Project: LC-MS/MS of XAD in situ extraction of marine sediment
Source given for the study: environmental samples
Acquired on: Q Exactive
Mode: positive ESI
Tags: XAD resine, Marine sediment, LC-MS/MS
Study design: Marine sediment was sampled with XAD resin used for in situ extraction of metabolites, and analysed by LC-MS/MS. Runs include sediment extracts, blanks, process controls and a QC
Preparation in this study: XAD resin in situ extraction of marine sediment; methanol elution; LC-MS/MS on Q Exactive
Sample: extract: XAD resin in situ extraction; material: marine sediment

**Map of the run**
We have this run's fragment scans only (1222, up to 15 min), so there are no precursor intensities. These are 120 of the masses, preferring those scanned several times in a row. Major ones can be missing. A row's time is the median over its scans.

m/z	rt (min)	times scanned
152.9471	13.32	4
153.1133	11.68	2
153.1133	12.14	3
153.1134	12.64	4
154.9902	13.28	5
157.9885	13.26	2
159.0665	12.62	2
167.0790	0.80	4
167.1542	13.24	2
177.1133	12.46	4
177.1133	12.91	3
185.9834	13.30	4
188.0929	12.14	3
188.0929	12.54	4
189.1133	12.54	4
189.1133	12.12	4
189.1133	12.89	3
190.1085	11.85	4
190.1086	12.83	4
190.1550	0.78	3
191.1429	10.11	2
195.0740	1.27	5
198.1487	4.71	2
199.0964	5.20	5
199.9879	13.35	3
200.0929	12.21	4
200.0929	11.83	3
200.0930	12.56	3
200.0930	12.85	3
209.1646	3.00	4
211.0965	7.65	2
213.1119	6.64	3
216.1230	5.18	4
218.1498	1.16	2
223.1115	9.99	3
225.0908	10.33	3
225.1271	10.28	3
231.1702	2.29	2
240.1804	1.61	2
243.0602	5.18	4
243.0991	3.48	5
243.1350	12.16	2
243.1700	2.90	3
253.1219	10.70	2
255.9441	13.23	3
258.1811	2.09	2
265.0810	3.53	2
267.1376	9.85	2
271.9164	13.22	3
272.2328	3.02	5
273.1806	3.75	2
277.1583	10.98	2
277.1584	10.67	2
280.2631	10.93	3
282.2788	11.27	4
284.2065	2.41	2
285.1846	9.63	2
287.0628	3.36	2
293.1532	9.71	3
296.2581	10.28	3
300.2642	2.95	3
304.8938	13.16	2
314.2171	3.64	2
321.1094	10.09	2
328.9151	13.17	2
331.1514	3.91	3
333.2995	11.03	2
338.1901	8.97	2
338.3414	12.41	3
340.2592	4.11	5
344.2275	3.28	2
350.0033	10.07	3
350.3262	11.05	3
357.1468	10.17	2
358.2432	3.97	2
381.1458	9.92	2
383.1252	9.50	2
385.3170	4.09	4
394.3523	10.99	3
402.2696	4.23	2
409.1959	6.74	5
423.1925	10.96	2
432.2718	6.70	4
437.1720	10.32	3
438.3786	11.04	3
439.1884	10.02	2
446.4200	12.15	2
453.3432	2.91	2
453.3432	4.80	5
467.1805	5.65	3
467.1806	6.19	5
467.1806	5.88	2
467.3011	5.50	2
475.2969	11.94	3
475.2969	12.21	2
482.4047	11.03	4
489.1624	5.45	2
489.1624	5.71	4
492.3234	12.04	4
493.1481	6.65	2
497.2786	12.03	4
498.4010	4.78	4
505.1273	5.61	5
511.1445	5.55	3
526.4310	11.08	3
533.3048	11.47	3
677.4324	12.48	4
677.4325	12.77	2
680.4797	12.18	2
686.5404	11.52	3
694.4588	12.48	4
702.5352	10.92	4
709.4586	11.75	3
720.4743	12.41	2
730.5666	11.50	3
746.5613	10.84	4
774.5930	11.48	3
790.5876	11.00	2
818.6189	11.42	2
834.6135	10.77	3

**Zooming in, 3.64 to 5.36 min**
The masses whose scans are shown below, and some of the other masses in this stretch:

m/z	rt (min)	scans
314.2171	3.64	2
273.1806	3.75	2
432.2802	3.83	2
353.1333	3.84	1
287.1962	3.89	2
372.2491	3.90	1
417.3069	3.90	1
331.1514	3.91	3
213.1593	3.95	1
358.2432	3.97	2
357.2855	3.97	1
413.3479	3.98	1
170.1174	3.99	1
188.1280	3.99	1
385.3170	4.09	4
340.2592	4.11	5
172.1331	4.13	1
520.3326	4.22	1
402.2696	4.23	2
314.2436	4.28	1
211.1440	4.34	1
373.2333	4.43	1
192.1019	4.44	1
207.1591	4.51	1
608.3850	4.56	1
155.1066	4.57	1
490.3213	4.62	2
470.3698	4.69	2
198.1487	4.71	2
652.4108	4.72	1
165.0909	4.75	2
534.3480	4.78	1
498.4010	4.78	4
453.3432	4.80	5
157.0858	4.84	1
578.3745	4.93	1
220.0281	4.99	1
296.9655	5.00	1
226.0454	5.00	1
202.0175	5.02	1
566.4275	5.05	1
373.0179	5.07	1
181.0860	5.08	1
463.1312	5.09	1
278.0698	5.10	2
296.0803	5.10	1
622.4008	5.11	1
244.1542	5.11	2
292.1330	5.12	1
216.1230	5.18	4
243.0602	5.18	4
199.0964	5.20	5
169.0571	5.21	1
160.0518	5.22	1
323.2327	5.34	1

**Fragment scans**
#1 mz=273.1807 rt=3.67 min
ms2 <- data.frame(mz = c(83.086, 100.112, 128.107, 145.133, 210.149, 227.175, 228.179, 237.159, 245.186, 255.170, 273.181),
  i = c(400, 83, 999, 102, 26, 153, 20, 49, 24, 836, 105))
C13H25N2O4+; most likely C13H24N2O4 as [M+H]+. No structure assigned. (p = 0.91).
Peak formulas, by exact mass: m/z 83.086 C6H11+ | m/z 100.112 C6H14N+ | m/z 128.107 C7H14NO+ | m/z 145.133 C7H17N2O+ | m/z 227.175 C12H23N2O2+ (loss of CH2O2) | m/z 255.170 C13H23N2O3+ (loss of H2O) | m/z 273.181 C13H25N2O4+ precursor

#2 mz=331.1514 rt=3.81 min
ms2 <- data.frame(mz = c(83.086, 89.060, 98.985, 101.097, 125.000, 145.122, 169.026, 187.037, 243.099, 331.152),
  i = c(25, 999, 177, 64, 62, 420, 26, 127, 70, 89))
C12H28O8P+; most likely C12H27O8P as [M+H]+. No structure assigned. (p = 0.99).
Peak formulas, by exact mass: m/z 89.060 C4H9O2+ | m/z 98.985 H4O4P+ | m/z 101.097 C6H13O+ | m/z 125.000 C2H6O4P+ | m/z 145.122 C8H17O2+ | m/z 187.037 C4H12O6P+ | m/z 243.099 C8H20O6P+ (loss of C4H8O2) | m/z 331.152 C12H28O8P+ precursor
Candidates for C12H27O8P [M+H]+, with the chance of each: CCCCOCCOCCOP(=O)(O)OCCOCCO (in silico) (0.19) | CCCCOCCOCCOCCOCCOP(=O)(O)O (0.03) | other (0.78)

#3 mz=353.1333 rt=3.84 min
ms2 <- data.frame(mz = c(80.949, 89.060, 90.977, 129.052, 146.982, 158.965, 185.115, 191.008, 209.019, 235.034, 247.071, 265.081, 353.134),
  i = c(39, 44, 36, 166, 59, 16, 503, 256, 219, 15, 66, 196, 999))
Appears at about the same time as scan 2, and the two masses fit one molecule, C12H27O8P, as [M+H]+ there and [M+Na]+ here. Tentatively CCCCOCCOCCOCCOCCOP(=O)(O)O or a related isomer (C12H27O8P, [M+Na]+). (p = 0.50).
Peak formulas, by exact mass: m/z 89.060 C4H9O2+ | m/z 129.052 C4H10NaO3+ | m/z 146.982 C2H5NaO4P+ | m/z 185.115 C8H18NaO3+ | m/z 191.008 C4H9NaO5P+ | m/z 209.019 C4H11NaO6P+ | m/z 247.071 C8H17NaO5P+ | m/z 265.081 C8H19NaO6P+ (loss of C4H8O2) | m/z 353.134 C12H27NaO8P+ precursor

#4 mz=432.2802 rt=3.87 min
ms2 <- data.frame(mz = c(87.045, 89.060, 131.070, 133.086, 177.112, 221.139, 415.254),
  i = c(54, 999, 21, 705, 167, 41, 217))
Nonaethylene glycol, OCCOCCOCCOCCOCCOCCOCCOCCOCCO or a close isomer (C18H38O10, [M+NH4]+). (p = 0.94). Likely class: Organooxygen compounds.
Peak formulas, by exact mass: m/z 87.045 C4H7O2+ | m/z 89.060 C4H9O2+ | m/z 133.086 C6H13O3+ | m/z 177.112 C8H17O4+ | m/z 221.139 C10H21O5+
Candidates for C18H38O10 [M+NH4]+, with the chance of each: Nonaethylene glycol, OCCOCCOCCOCCOCCOCCOCCOCCOCCO (0.44) | other (0.56)

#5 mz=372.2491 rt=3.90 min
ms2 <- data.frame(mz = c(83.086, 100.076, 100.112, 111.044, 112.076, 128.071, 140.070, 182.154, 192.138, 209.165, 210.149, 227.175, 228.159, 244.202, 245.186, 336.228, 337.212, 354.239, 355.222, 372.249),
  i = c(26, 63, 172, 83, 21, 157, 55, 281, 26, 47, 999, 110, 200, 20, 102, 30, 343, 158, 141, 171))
C18H34N3O5+; most likely C18H33N3O5 as [M+H]+. No structure assigned. (p = 0.76).
Peak formulas, by exact mass: m/z 100.076 C5H10NO+ | m/z 100.112 C6H14N+ | m/z 111.044 C6H7O2+ | m/z 128.071 C6H10NO2+ | m/z 140.070 C7H10NO2+ | m/z 182.154 C11H20NO+ | m/z 209.165 C12H21N2O+ | m/z 210.149 C12H20NO2+ | m/z 227.175 C12H23N2O2+ | m/z 228.159 C12H22NO3+ | m/z 245.186 C12H25N2O3+ | m/z 337.212 C18H29N2O4+ (loss of H2O + NH3) | m/z 372.249 C18H34N3O5+ precursor

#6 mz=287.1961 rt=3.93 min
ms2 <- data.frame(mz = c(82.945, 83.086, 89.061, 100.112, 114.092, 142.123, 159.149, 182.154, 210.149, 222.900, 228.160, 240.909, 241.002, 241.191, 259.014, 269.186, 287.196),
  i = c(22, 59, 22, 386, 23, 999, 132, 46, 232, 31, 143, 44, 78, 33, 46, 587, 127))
C14H27N2O4+; most likely C14H26N2O4 as [M+H]+. No structure assigned. (p = 0.95). Likely class: Fatty Acyls.
Peak formulas, by exact mass: m/z 83.086 C6H11+ | m/z 100.112 C6H14N+ | m/z 142.123 C8H16NO+ | m/z 159.149 C8H19N2O+ | m/z 182.154 C11H20NO+ | m/z 210.149 C12H20NO2+ (loss of C2H7NO2) | m/z 228.160 C12H22NO3+ (loss of C2H5NO) | m/z 269.186 C14H25N2O3+ (loss of H2O) | m/z 287.196 C14H27N2O4+ precursor
Candidates for C14H26N2O4 [M+H]+, with the chance of each: CC(=O)NCCCCCCNC(=O)CCCCC(=O)O (in silico) (0.17) | other (0.83)

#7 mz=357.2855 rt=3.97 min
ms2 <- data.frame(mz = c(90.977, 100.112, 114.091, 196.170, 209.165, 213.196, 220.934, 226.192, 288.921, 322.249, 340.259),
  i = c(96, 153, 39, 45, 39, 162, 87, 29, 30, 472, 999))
Composition C18H37N4O3+; not identified further.

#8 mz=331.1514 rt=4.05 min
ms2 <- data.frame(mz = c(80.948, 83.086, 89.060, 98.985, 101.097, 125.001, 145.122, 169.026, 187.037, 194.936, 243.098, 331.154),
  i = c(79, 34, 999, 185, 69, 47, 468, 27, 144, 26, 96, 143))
This mass peaks at the same time as that of scan 3, and together they fit one molecule, C12H27O8P, as [M+Na]+ there and [M+H]+ here. That would make the ion C12H28O8P+.
Peak formulas, by exact mass: m/z 89.060 C4H9O2+ | m/z 98.985 H4O4P+ | m/z 101.097 C6H13O+ | m/z 125.001 C2H6O4P+ | m/z 145.122 C8H17O2+ | m/z 187.037 C4H12O6P+ | m/z 331.154 C12H28O8P+ precursor
Candidates for C12H27O8P [M+H]+, with the chance of each: CCCCOCCOCCOP(=O)(O)OCCOCCO (in silico) (0.19) | CCCCOCCOCCOCCOCCOP(=O)(O)O (0.03) | other (0.78)

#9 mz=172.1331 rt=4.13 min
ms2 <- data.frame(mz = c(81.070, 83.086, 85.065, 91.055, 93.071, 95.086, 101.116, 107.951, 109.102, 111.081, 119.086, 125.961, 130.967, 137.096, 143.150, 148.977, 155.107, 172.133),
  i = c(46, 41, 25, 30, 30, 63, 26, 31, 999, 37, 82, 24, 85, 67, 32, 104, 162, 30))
C9H18NO2+; most likely C9H14O2 as [M+NH4]+. No structure assigned. (p = 0.82).
Peak formulas, by exact mass: m/z 81.070 C6H9+ (loss of C3H9NO2) | m/z 83.086 C6H11+ (loss of C3H7NO2) | m/z 95.086 C7H11+ (loss of C2H7NO2) | m/z 109.102 C8H13+ (loss of CH5NO2) | m/z 119.086 C9H11+ (loss of 2 H2O + NH3) | m/z 137.096 C9H13O+ (loss of H2O + NH3) | m/z 155.107 C9H15O2+ (loss of NH3) | m/z 172.133 C9H18NO2+ precursor

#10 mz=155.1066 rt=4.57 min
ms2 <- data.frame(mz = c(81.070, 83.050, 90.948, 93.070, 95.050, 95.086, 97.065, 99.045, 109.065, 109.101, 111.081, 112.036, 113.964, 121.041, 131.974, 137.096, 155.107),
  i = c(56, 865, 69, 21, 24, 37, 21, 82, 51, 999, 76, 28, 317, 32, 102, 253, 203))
Ion formula probably C9H15O2+. The call may need more than this one scan. (p = 0.84).
Peak formulas, by exact mass: m/z 81.070 C6H9+ (loss of C3H6O2) | m/z 83.050 C5H7O+ (loss of C4H8O) | m/z 99.045 C5H7O2+ (loss of C4H8) | m/z 109.065 C7H9O+ (loss of C2H6O) | m/z 109.101 C8H13+ (loss of CH2O2) | m/z 111.081 C7H11O+ (loss of C2H4O) | m/z 137.096 C9H13O+ (loss of H2O) | m/z 155.107 C9H15O2+ precursor

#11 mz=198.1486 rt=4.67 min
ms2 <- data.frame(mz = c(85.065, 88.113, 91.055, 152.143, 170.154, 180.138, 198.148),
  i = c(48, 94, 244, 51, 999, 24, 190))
Composition C11H20NO2+; not identified further. (p = 1.00).
Peak formulas, by exact mass: m/z 85.065 C5H9O+ | m/z 88.113 C5H14N+ | m/z 91.055 C7H7+ | m/z 152.143 C10H18N+ (loss of CH2O2) | m/z 170.154 C10H20NO+ (loss of CO) | m/z 198.148 C11H20NO2+ precursor

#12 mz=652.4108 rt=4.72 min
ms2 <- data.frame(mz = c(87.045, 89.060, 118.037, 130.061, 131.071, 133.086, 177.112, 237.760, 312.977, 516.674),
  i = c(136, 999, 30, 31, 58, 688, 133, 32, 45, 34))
[M+NH4]+ of C28H58O15, probably HO-PEG14-OH, OCCOCCOCCOCCOCCOCCOCCOCCOCCOCCOCCOCCOCCOCCO. (p = 0.86). Likely class: Organooxygen compounds.
Peak formulas, by exact mass: m/z 87.045 C4H7O2+ | m/z 89.060 C4H9O2+ | m/z 131.071 C6H11O3+ | m/z 133.086 C6H13O3+ | m/z 177.112 C8H17O4+
Candidates for C28H58O15 [M+NH4]+, with the chance of each: HO-PEG14-OH, OCCOCCOCCOCCOCCOCCOCCOCCOCCOCCOCCOCCOCCOCCO (0.86) | other (0.14)

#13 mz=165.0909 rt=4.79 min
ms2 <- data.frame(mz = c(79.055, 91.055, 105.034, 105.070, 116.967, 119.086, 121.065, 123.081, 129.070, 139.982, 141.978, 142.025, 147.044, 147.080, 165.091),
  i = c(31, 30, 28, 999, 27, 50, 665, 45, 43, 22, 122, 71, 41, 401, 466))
Composition C10H13O2+; not identified further. May be an in-source fragment. (p = 1.00).
Peak formulas, by exact mass: m/z 105.070 C8H9+ (loss of C2H4O2) | m/z 119.086 C9H11+ (loss of CH2O2) | m/z 121.065 C8H9O+ (loss of C2H4O) | m/z 123.081 C8H11O+ (loss of C2H2O) | m/z 129.070 C10H9+ (loss of 2 H2O) | m/z 147.080 C10H11O+ (loss of H2O) | m/z 165.091 C10H13O2+ precursor

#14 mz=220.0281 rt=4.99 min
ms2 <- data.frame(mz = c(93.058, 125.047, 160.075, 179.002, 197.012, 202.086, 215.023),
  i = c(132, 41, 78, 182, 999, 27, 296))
Likely metal adduct ion. (p = 0.87)

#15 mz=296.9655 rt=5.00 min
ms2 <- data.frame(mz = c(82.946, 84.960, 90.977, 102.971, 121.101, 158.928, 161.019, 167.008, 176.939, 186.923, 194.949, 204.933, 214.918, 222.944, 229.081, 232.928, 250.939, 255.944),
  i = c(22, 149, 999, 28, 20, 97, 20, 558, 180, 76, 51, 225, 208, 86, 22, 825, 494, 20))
Likely inorganic or metal-containing ion. (p = 0.65)

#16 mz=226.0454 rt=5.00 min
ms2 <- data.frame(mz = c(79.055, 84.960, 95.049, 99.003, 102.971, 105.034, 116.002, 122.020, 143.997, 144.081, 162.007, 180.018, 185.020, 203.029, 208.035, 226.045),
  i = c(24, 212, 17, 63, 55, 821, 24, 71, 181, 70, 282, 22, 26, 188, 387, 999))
Precursor loses H2O to 208.035.

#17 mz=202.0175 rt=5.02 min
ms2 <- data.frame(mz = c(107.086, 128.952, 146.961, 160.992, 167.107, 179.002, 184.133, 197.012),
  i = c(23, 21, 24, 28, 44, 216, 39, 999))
Likely calcium adduct ion: CaC9H8NO2+. (p = 0.55)

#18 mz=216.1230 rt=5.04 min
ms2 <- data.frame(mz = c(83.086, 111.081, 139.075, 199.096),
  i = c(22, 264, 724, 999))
C10H18NO4+; most likely C10H14O4 as [M+NH4]+. No structure assigned. (p = 0.95).
Peak formulas, by exact mass: m/z 111.081 C7H11O+ | m/z 139.075 C8H11O2+ (loss of C2H7NO2) | m/z 199.096 C10H15O4+ (loss of NH3)

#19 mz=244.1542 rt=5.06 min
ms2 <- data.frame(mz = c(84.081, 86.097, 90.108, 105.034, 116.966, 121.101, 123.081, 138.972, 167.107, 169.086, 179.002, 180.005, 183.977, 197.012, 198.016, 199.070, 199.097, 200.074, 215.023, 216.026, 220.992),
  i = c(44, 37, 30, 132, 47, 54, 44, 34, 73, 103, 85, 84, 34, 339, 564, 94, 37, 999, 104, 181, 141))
Ion formula probably C12H22NO4+. This ion alone may not settle the call.

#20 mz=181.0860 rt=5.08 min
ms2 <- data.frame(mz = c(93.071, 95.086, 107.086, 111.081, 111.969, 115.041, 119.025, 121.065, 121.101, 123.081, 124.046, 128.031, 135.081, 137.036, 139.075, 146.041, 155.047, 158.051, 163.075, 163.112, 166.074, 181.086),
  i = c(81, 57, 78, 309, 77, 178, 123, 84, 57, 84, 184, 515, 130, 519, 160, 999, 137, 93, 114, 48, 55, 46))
Composition C10H13O3+; not identified further. This ion alone may not settle the call. Much of the strong signal is not assigned to this ion.

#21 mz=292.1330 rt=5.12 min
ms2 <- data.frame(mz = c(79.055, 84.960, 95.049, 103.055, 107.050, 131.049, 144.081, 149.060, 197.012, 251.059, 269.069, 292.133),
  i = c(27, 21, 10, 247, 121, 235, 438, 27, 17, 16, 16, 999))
Composition C19H18NO2+; not identified further. (p = 0.95). Likely class: Phenylpropanoic acids.
Peak formulas, by exact mass: m/z 79.055 C6H7+ | m/z 103.055 C8H7+ | m/z 107.050 C7H7O+ | m/z 131.049 C9H7O+ | m/z 144.081 C10H10N+ | m/z 149.060 C9H9O2+ | m/z 292.133 C19H18NO2+ precursor
Candidates, with the chance of each: 2-(naphthalen-2-ylamino)-3-phenylpropanoic acid, O=C(O)C(Cc1ccccc1)Nc1ccc2ccccc2c1 as [M+H]+ (0.09) | Cc1cc2ccccc2c[n+]1C(Cc1ccccc1)C(=O)O as [M]+ (in silico) (0.08) | Cc1c2ccccc2cc[n+]1C(Cc1ccccc1)C(=O)O as [M]+ (in silico) (0.07) | other (0.76)

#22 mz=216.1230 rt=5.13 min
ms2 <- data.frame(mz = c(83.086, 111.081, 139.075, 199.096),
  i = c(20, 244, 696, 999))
C10H18NO4+; most likely C10H14O4 as [M+NH4]+. No structure assigned. (p = 0.95).
Peak formulas, by exact mass: m/z 111.081 C7H11O+ | m/z 139.075 C8H11O2+ (loss of C2H7NO2) | m/z 199.096 C10H15O4+ (loss of NH3)

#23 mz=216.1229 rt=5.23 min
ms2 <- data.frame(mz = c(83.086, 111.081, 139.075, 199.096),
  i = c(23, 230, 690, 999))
Composition C10H18NO4+; not identified further. (p = 1.00).
Peak formulas, by exact mass: m/z 111.081 C7H11O+ | m/z 139.075 C8H11O2+ (loss of C2H7NO2) | m/z 199.096 C10H15O4+ (loss of NH3)

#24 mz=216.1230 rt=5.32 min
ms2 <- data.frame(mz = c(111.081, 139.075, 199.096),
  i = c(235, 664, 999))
C10H18NO4+; most likely C10H14O4 as [M+NH4]+. No structure assigned. (p = 0.95).
Peak formulas, by exact mass: m/z 111.081 C7H11O+ | m/z 139.075 C8H11O2+ (loss of C2H7NO2) | m/z 199.096 C10H15O4+ (loss of NH3)

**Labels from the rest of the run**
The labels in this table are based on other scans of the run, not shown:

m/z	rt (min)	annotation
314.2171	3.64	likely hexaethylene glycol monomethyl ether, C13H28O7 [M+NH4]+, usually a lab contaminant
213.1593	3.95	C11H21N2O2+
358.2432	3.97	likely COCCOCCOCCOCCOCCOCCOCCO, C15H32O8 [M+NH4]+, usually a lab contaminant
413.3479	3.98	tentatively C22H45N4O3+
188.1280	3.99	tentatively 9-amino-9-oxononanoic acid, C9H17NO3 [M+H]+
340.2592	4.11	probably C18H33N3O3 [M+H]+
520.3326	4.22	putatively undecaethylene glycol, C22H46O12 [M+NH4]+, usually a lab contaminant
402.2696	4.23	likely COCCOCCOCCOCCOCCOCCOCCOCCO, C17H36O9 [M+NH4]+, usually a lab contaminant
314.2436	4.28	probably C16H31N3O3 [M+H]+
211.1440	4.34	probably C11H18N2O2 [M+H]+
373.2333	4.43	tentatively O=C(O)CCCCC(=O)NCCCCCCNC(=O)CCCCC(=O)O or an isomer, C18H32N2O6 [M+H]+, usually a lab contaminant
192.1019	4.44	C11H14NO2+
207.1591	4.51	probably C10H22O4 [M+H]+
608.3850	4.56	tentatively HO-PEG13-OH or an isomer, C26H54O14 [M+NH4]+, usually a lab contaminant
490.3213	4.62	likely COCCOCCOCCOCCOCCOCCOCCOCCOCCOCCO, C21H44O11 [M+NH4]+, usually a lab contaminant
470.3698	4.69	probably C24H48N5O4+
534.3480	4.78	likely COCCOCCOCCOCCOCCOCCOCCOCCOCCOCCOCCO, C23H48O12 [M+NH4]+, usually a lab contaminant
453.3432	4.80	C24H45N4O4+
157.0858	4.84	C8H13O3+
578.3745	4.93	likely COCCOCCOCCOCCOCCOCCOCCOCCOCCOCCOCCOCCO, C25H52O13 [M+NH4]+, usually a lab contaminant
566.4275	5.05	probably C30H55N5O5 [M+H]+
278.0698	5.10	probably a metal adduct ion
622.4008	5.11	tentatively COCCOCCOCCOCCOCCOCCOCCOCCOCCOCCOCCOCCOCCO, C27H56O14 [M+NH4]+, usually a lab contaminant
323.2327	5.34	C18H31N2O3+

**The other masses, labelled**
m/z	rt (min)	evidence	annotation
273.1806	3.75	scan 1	probably C13H24N2O4 [M+H]+
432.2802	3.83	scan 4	Nonaethylene glycol or an isomer, C18H38O10 [M+NH4]+, usually a lab contaminant
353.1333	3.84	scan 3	tentatively CCCCOCCOCCOCCOCCOP(=O)(O)O or an isomer, C12H27O8P [M+Na]+, usually a lab contaminant
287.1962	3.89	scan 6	probably C14H26N2O4 [M+H]+
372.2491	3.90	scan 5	probably C18H33N3O5 [M+H]+
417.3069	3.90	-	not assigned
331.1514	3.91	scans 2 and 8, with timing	probably [M+H]+ of the molecule that gives 353.1333 (tentatively CCCCOCCOCCOCCOCCOP(=O)(O)O or an isomer), usually a lab contaminant
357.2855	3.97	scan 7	probably C18H37N4O3+
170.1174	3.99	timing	probably [M+H-H2O]+ of the molecule that gives 188.1280 (tentatively 9-amino-9-oxononanoic acid)
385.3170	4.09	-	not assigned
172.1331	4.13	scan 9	probably C9H14O2 [M+NH4]+
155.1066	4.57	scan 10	tentatively C9H15O2+
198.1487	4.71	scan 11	C11H20NO2+
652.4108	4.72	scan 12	likely HO-PEG14-OH, C28H58O15 [M+NH4]+, usually a lab contaminant
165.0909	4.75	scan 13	C10H13O2+
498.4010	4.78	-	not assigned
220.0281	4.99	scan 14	probably a metal adduct ion
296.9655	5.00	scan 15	probably an inorganic or metal-containing ion
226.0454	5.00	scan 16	not assigned
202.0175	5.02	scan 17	probably a calcium adduct ion
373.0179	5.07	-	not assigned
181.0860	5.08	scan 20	probably C10H13O3+ (the spectrum may be mixed)
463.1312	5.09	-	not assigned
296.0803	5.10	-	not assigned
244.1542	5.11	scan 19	tentatively C12H22NO4+
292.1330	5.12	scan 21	C19H18NO2+
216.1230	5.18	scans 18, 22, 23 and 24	probably C10H14O4 [M+NH4]+
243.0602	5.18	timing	probably [M+2Na-H]+ of the molecule that gives 216.1230 (C10H14O4)
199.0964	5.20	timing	probably [M+H]+ of the molecule that gives 216.1230 (C10H14O4)
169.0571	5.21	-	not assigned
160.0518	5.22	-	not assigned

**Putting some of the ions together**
- At 3.84 min, 2 masses probably come from one molecule, tentatively CCCCOCCOCCOCCOCCOP(=O)(O)O or an isomer (C12H27O8P), usually a lab contaminant: 353.1333 [M+Na]+ and 331.1514 [M+H]+.
- At 3.99 min, 2 masses probably come from one molecule, tentatively 9-amino-9-oxononanoic acid (C9H17NO3): 188.1280 [M+H]+ and 170.1174 [M+H-H2O]+.
- At 5.18 min, 3 masses probably come from one molecule, C10H14O4: 216.1230 [M+NH4]+, 199.0964 [M+H]+ and 243.0602 [M+2Na-H]+.